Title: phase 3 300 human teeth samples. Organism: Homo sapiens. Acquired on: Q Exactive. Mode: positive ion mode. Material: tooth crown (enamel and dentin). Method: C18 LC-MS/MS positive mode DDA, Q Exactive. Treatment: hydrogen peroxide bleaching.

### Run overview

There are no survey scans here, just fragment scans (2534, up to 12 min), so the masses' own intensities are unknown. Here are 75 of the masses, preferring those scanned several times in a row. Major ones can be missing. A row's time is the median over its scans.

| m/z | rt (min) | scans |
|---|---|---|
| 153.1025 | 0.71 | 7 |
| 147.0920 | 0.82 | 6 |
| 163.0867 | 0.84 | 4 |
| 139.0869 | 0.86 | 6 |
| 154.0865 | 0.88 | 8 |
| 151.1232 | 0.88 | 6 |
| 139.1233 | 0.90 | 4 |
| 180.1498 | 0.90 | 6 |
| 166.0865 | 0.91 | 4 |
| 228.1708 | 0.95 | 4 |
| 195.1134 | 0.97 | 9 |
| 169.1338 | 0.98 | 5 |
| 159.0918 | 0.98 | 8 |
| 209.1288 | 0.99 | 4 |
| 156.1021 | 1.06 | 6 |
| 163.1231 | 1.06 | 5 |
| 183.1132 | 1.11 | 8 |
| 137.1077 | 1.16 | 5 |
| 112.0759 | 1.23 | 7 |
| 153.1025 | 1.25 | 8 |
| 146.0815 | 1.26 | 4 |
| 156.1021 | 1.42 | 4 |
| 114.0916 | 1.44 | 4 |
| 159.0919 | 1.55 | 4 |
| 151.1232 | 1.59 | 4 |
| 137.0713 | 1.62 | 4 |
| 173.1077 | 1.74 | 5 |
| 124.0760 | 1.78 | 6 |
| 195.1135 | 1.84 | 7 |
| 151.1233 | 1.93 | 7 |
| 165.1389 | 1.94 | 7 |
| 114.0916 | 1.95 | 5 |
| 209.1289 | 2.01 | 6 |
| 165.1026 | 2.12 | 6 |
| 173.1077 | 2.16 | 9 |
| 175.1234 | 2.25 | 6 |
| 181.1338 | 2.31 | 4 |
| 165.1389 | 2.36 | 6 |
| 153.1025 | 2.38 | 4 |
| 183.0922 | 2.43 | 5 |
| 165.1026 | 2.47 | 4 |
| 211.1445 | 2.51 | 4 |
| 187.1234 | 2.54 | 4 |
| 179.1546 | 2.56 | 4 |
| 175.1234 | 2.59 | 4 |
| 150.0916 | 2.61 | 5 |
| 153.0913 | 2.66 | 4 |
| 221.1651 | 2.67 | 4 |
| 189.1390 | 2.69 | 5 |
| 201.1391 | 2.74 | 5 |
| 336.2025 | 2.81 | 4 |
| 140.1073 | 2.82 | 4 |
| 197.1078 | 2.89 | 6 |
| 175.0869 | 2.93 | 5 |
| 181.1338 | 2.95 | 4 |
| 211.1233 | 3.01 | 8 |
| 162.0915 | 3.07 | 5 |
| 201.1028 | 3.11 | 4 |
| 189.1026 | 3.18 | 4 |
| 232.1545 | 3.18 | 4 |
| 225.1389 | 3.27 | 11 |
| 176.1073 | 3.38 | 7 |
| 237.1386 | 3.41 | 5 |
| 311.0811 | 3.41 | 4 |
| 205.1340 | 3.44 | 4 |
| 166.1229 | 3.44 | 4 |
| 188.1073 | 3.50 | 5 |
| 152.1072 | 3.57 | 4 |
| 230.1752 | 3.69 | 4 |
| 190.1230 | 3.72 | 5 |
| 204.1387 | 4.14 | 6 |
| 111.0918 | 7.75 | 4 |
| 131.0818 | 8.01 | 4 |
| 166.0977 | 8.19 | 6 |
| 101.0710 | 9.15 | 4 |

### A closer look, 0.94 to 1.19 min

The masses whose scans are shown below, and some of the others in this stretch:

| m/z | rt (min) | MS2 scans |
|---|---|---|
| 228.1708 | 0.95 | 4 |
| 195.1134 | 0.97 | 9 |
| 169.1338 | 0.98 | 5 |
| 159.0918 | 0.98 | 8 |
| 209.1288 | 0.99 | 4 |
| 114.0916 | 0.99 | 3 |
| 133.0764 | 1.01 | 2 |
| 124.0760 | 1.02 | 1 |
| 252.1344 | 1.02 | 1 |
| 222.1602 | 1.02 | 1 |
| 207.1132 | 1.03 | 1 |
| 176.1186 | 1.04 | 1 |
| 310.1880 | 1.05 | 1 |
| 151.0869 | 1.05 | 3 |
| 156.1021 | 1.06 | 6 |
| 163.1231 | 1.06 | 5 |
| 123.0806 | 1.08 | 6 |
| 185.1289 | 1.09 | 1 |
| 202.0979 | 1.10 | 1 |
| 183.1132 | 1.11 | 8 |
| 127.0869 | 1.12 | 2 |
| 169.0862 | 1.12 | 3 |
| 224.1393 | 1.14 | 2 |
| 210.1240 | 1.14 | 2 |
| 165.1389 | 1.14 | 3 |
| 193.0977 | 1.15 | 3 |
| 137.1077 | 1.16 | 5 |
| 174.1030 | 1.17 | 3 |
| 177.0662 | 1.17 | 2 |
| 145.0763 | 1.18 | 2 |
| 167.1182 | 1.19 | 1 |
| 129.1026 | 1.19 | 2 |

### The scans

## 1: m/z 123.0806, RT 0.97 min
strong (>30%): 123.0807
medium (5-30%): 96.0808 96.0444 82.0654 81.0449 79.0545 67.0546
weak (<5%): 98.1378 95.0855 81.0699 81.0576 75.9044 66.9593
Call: Composition C8H11O+; not identified further. This scan alone may not settle the call.

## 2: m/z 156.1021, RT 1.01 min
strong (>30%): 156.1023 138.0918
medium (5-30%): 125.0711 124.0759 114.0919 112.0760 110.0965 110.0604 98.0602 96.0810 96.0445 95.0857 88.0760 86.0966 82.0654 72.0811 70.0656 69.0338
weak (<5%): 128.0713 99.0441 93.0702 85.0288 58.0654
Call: C8H14NO2+; most likely C8H13NO2 as [M+H]+. No structure assigned.
Peaks: 69.0338 = C4H5O+ loss of C4H9NO | 70.0656 = C4H8N+ loss of C4H6O2 | 72.0811 = C4H10N+ loss of C4H4O2 | 82.0654 = C5H8N+ loss of C3H6O2 | 86.0966 = C5H12N+ loss of C3H2O2 | 88.0760 = C4H10NO+ loss of C4H4O | 95.0857 = C7H11+ loss of CH3NO2 | 96.0445 = C5H6NO+ loss of C3H8O | 96.0810 = C6H10N+ loss of C2H4O2 | 98.0602 = C5H8NO+ loss of C3H6O | 99.0441 = C5H7O2+ loss of C3H7N | 110.0604 = C6H8NO+ loss of C2H6O | 110.0965 = C7H12N+ loss of CH2O2 | 112.0760 = C6H10NO+ loss of C2H4O | 114.0919 = C6H12NO+ loss of C2H2O | 124.0759 = C7H10NO+ loss of CH4O | 138.0918 = C8H12NO+ loss of H2O | 156.1023 = precursor

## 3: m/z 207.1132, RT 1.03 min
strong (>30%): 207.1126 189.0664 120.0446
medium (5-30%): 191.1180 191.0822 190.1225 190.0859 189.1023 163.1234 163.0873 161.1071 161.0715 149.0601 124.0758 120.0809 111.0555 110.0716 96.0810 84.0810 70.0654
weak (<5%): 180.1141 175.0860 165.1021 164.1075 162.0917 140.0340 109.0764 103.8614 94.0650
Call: C11H15N2O2+; most likely C11H14N2O2 as [M+H]+. No structure assigned.
Structure candidates for C11H14N2O2 [M+H]+, most likely first: (4-aminophenyl)-morpholin-4-ylmethanone, Nc1ccc(C(=O)N2CCOCC2)cc1: 0.19 | something else: 0.81
Peaks: 70.0654 = C4H8N+ | 84.0810 = C5H10N+ | 94.0650 = C6H8N+ | 96.0810 = C6H10N+ | 109.0764 = C6H9N2+ loss of C5H6O2 | 111.0555 = C5H7N2O+ loss of C6H8O | 120.0446 = C7H6NO+ loss of C4H9NO | 120.0809 = C8H10N+ loss of C3H5NO2 | 124.0758 = C7H10NO+ loss of C4H5NO | 149.0601 = C9H9O2+ loss of C2H6N2 | 161.0715 = C9H9N2O+ loss of C2H6O | 161.1071 = C10H13N2+ loss of CH2O2 | 162.0917 = C10H12NO+ loss of CH3NO | 163.0873 = C9H11N2O+ loss of C2H4O | 163.1234 = C10H15N2+ loss of CO2 | 164.1075 = C10H14NO+ loss of HNCO | 165.1021 = C9H13N2O+ loss of C2H2O | 175.0860 = C10H11N2O+ loss of CH4O | 189.1023 = C11H13N2O+ loss of H2O | 190.0859 = C11H12NO2+ loss of NH3 | 191.0822 = C10H11N2O2+ loss of CH4 | 207.1126 = precursor

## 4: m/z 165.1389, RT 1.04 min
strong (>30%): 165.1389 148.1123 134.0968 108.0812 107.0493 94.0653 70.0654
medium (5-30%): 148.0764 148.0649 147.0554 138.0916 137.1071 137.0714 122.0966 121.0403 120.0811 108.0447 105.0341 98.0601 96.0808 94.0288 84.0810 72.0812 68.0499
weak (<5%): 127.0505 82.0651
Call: Composition C10H17N2+; not identified further.
Structure candidates for C10H16N2 [M+H]+, most likely first: 1-methyl-2-(1-methylpyrrolidin-2-yl)pyrrole, CN1CCCC1c1cccn1C: 0.10 | something else: 0.90
Peaks: 68.0499 = C4H6N+ loss of C6H11N | 70.0654 = C4H8N+ loss of C6H9N | 72.0812 = C4H10N+ loss of C6H7N | 82.0651 = C5H8N+ loss of C5H9N | 84.0810 = C5H10N+ loss of C5H7N | 94.0653 = C6H8N+ loss of C4H9N | 96.0808 = C6H10N+ loss of C4H7N | 108.0812 = C7H10N+ loss of C3H7N | 120.0811 = C8H10N+ loss of C2H7N | 122.0966 = C8H12N+ loss of C2H5N | 134.0968 = C9H12N+ loss of CH5N | 137.1071 = C8H13N2+ loss of C2H4 | 148.1123 = C10H14N+ loss of NH3 | 165.1389 = precursor

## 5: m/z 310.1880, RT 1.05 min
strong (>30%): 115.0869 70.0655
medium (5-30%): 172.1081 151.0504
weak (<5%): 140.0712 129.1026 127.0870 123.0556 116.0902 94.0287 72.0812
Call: Low-mass fragments fit 172.1081 C7H14N3O2+, 115.0869 C5H11N2O+, 70.0655 C4H8N+. Commonly read as 70.0655 (proline immonium), though other structures fit. Ranked ion formulas (unconfirmed): C14H24N5O3+, score 0.48. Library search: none.

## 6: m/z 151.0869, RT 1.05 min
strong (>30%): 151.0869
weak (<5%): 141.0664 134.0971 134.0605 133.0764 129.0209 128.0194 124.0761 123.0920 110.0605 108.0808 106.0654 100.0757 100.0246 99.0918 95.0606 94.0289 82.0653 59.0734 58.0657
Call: Composition C8H11N2O+; not identified further.
Peaks: 58.0657 = C3H8N+ loss of C5H3NO | 82.0653 = C5H8N+ loss of C3H3NO | 94.0289 = C5H4NO+ loss of C3H7N | 95.0606 = C5H7N2+ loss of C3H4O | 106.0654 = C7H8N+ loss of CH3NO | 108.0808 = C7H10N+ loss of HNCO | 110.0605 = C6H8NO+ loss of C2H3N | 123.0920 = C7H11N2+ loss of CO | 124.0761 = C7H10NO+ loss of HCN | 133.0764 = C8H9N2+ loss of H2O | 134.0605 = C8H8NO+ loss of NH3 | 151.0869 = precursor

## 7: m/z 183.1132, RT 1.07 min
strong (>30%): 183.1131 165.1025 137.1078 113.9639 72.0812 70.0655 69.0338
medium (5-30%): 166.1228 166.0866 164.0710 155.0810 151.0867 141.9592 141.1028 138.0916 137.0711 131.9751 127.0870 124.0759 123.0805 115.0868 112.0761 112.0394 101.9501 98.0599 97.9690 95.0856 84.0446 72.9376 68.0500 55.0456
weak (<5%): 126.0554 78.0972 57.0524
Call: Composition C9H15N2O2+; not identified further.
Peaks: 68.0500 = C4H6N+ | 69.0338 = C4H5O+ | 70.0655 = C4H8N+ | 72.0812 = C4H10N+ | 84.0446 = C4H6NO+ loss of C5H9NO | 95.0856 = C7H11+ loss of C2H4N2O2 | 98.0599 = C5H8NO+ loss of C4H7NO | 112.0394 = C5H6NO2+ loss of C4H9N | 112.0761 = C6H10NO+ loss of C3H5NO | 115.0868 = C5H11N2O+ loss of C4H4O | 123.0805 = C8H11O+ loss of CH4N2O | 124.0759 = C7H10NO+ loss of C2H5NO | 126.0554 = C6H8NO2+ loss of C3H7N | 127.0870 = C6H11N2O+ loss of C3H4O | 137.0711 = C7H9N2O+ loss of C2H6O | 137.1078 = C8H13N2+ loss of CH2O2 | 138.0916 = C8H12NO+ loss of CH3NO | 141.1028 = C7H13N2O+ loss of C2H2O | 151.0867 = C8H11N2O+ loss of CH4O | 155.0810 = C7H11N2O2+ loss of C2H4 | 165.1025 = C9H13N2O+ loss of H2O | 166.0866 = C9H12NO2+ loss of NH3 | 183.1131 = precursor

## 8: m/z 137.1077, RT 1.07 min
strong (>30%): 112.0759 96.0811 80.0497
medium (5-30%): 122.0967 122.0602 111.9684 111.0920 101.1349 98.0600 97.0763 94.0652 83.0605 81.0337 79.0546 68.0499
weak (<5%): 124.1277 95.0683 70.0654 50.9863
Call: Ion formula probably C8H13N2+.
Peaks: 68.0499 = C4H6N+ loss of C4H7N | 70.0654 = C4H8N+ loss of C4H5N | 79.0546 = C6H7+ loss of C2H6N2 | 80.0497 = C5H6N+ loss of C3H7N | 83.0605 = C4H7N2+ loss of C4H6 | 94.0652 = C6H8N+ loss of C2H5N | 96.0811 = C6H10N+ loss of C2H3N | 97.0763 = C5H9N2+ loss of C3H4 | 111.0920 = C6H11N2+ loss of C2H2

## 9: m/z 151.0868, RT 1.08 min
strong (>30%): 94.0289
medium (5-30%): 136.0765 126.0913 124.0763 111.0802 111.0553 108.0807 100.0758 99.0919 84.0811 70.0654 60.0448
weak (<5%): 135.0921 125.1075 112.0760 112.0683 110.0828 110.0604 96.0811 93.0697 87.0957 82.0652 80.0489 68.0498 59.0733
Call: C8H11N2O+; most likely C8H10N2O as [M+H]+. No structure assigned.
Peaks: 60.0448 = C2H6NO+ loss of C6H5N | 70.0654 = C4H8N+ loss of C4H3NO | 84.0811 = C5H10N+ loss of C3HNO | 93.0697 = C7H9+ loss of CH2N2O | 94.0289 = C5H4NO+ loss of C3H7N | 108.0807 = C7H10N+ loss of HNCO | 110.0604 = C6H8NO+ loss of C2H3N | 111.0553 = C5H7N2O+ loss of C3H4 | 111.0802 = C7H11O+ loss of CN2 | 124.0763 = C7H10NO+ loss of HCN

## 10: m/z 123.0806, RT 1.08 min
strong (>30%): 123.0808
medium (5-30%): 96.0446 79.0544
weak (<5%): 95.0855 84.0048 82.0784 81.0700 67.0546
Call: Composition C8H11O+; not identified further.
Structure candidates for C8H10O [M+H]+, most likely first: octa-2,4,5-trienal, CCC=C=CC=CC=O: 0.10 | 3-cyclopent-3-en-1-ylprop-2-enal, O=CC=CC1CC=CC1: 0.08 | bicyclo[3.1.1]hept-3-ene-2-carbaldehyde, O=CC1C=CC2CC1C2: 0.04 | something else: 0.78
Peaks: 67.0546 = C5H7+ loss of C3H4O | 79.0544 = C6H7+ loss of C2H4O | 81.0700 = C6H9+ loss of C2H2O | 95.0855 = C7H11+ loss of CO | 123.0808 = precursor

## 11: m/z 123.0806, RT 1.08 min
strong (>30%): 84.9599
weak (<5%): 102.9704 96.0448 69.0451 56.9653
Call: Ion formula probably C8H11O+. This scan alone may not settle the call. Much of the strong signal is not assigned to this ion.

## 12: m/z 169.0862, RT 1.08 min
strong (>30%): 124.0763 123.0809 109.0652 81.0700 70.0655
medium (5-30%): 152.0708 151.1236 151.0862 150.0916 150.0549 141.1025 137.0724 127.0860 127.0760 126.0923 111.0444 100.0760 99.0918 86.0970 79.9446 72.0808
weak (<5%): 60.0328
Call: Mass differences fit C2H2O to 127.0760, CH2O2 to 123.0809, C2H4O2 to 109.0652. Low-mass fragments fit 127.0760 C7H11O2+, 124.0763 C7H10NO+, 123.0809 C8H11O+, 111.0444 C6H7O2+, 109.0652 C7H9O+, 100.0760 C5H10NO+, 99.0918 C5H11N2+, 81.0700 C6H9+. Formula: undetermined. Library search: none.

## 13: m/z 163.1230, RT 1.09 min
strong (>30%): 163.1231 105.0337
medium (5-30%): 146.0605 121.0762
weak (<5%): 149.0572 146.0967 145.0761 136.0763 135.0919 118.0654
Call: Composition C10H15N2+; not identified further.

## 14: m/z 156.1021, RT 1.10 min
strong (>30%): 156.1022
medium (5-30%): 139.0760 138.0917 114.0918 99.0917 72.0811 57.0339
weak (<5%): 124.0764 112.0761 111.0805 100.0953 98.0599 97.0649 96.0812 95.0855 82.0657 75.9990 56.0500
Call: C8H14NO2+; most likely C8H13NO2 as [M+H]+. No structure assigned.
Peaks: 56.0500 = C3H6N+ | 57.0339 = C3H5O+ loss of C5H9NO | 72.0811 = C4H10N+ loss of C4H4O2 | 82.0657 = C5H8N+ loss of C3H6O2 | 95.0855 = C7H11+ loss of CH3NO2 | 96.0812 = C6H10N+ loss of C2H4O2 | 97.0649 = C6H9O+ loss of C2H5NO | 98.0599 = C5H8NO+ loss of C3H6O | 111.0805 = C7H11O+ loss of CH3NO | 112.0761 = C6H10NO+ loss of C2H4O | 114.0918 = C6H12NO+ loss of C2H2O | 124.0764 = C7H10NO+ loss of CH4O | 138.0917 = C8H12NO+ loss of H2O | 139.0760 = C8H11O2+ loss of NH3 | 156.1022 = precursor

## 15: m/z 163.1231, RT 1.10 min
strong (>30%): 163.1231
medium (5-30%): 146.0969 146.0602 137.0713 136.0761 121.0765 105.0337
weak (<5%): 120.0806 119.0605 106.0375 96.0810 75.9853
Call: Composition C10H15N2+; not identified further.

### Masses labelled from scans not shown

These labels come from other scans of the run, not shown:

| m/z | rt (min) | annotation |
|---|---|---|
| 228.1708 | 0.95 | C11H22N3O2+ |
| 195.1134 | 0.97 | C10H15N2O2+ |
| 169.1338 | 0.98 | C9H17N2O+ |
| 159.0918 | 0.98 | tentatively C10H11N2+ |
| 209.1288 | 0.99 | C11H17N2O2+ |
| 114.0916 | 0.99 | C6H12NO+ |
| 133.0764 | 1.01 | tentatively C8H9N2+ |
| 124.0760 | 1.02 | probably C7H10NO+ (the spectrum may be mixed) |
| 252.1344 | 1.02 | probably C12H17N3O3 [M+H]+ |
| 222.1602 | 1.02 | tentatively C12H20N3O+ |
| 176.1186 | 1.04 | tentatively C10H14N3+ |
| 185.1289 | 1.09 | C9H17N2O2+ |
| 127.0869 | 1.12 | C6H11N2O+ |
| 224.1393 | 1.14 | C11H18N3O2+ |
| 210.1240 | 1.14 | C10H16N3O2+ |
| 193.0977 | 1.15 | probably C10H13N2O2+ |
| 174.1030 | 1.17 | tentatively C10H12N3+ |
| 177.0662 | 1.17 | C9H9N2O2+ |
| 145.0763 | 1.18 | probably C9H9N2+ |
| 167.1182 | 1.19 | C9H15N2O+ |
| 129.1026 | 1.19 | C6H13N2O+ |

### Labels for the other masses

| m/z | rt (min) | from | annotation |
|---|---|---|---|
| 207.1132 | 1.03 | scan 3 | probably C11H14N2O2 [M+H]+ |
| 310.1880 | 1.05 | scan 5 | unassigned |
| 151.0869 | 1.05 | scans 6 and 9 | probably C8H10N2O [M+H]+ |
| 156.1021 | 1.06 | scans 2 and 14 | probably C8H13NO2 [M+H]+ |
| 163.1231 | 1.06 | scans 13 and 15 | probably C10H15N2+ |
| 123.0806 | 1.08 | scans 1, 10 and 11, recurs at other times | probably C8H11O+ (perhaps background, or a peak's tail) |
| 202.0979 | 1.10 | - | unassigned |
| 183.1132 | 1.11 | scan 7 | C9H15N2O2+ |
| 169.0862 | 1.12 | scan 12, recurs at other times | unassigned (perhaps background, or a peak's tail) |
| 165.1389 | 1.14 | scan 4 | C10H17N2+ |
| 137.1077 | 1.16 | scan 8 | tentatively C8H13N2+ |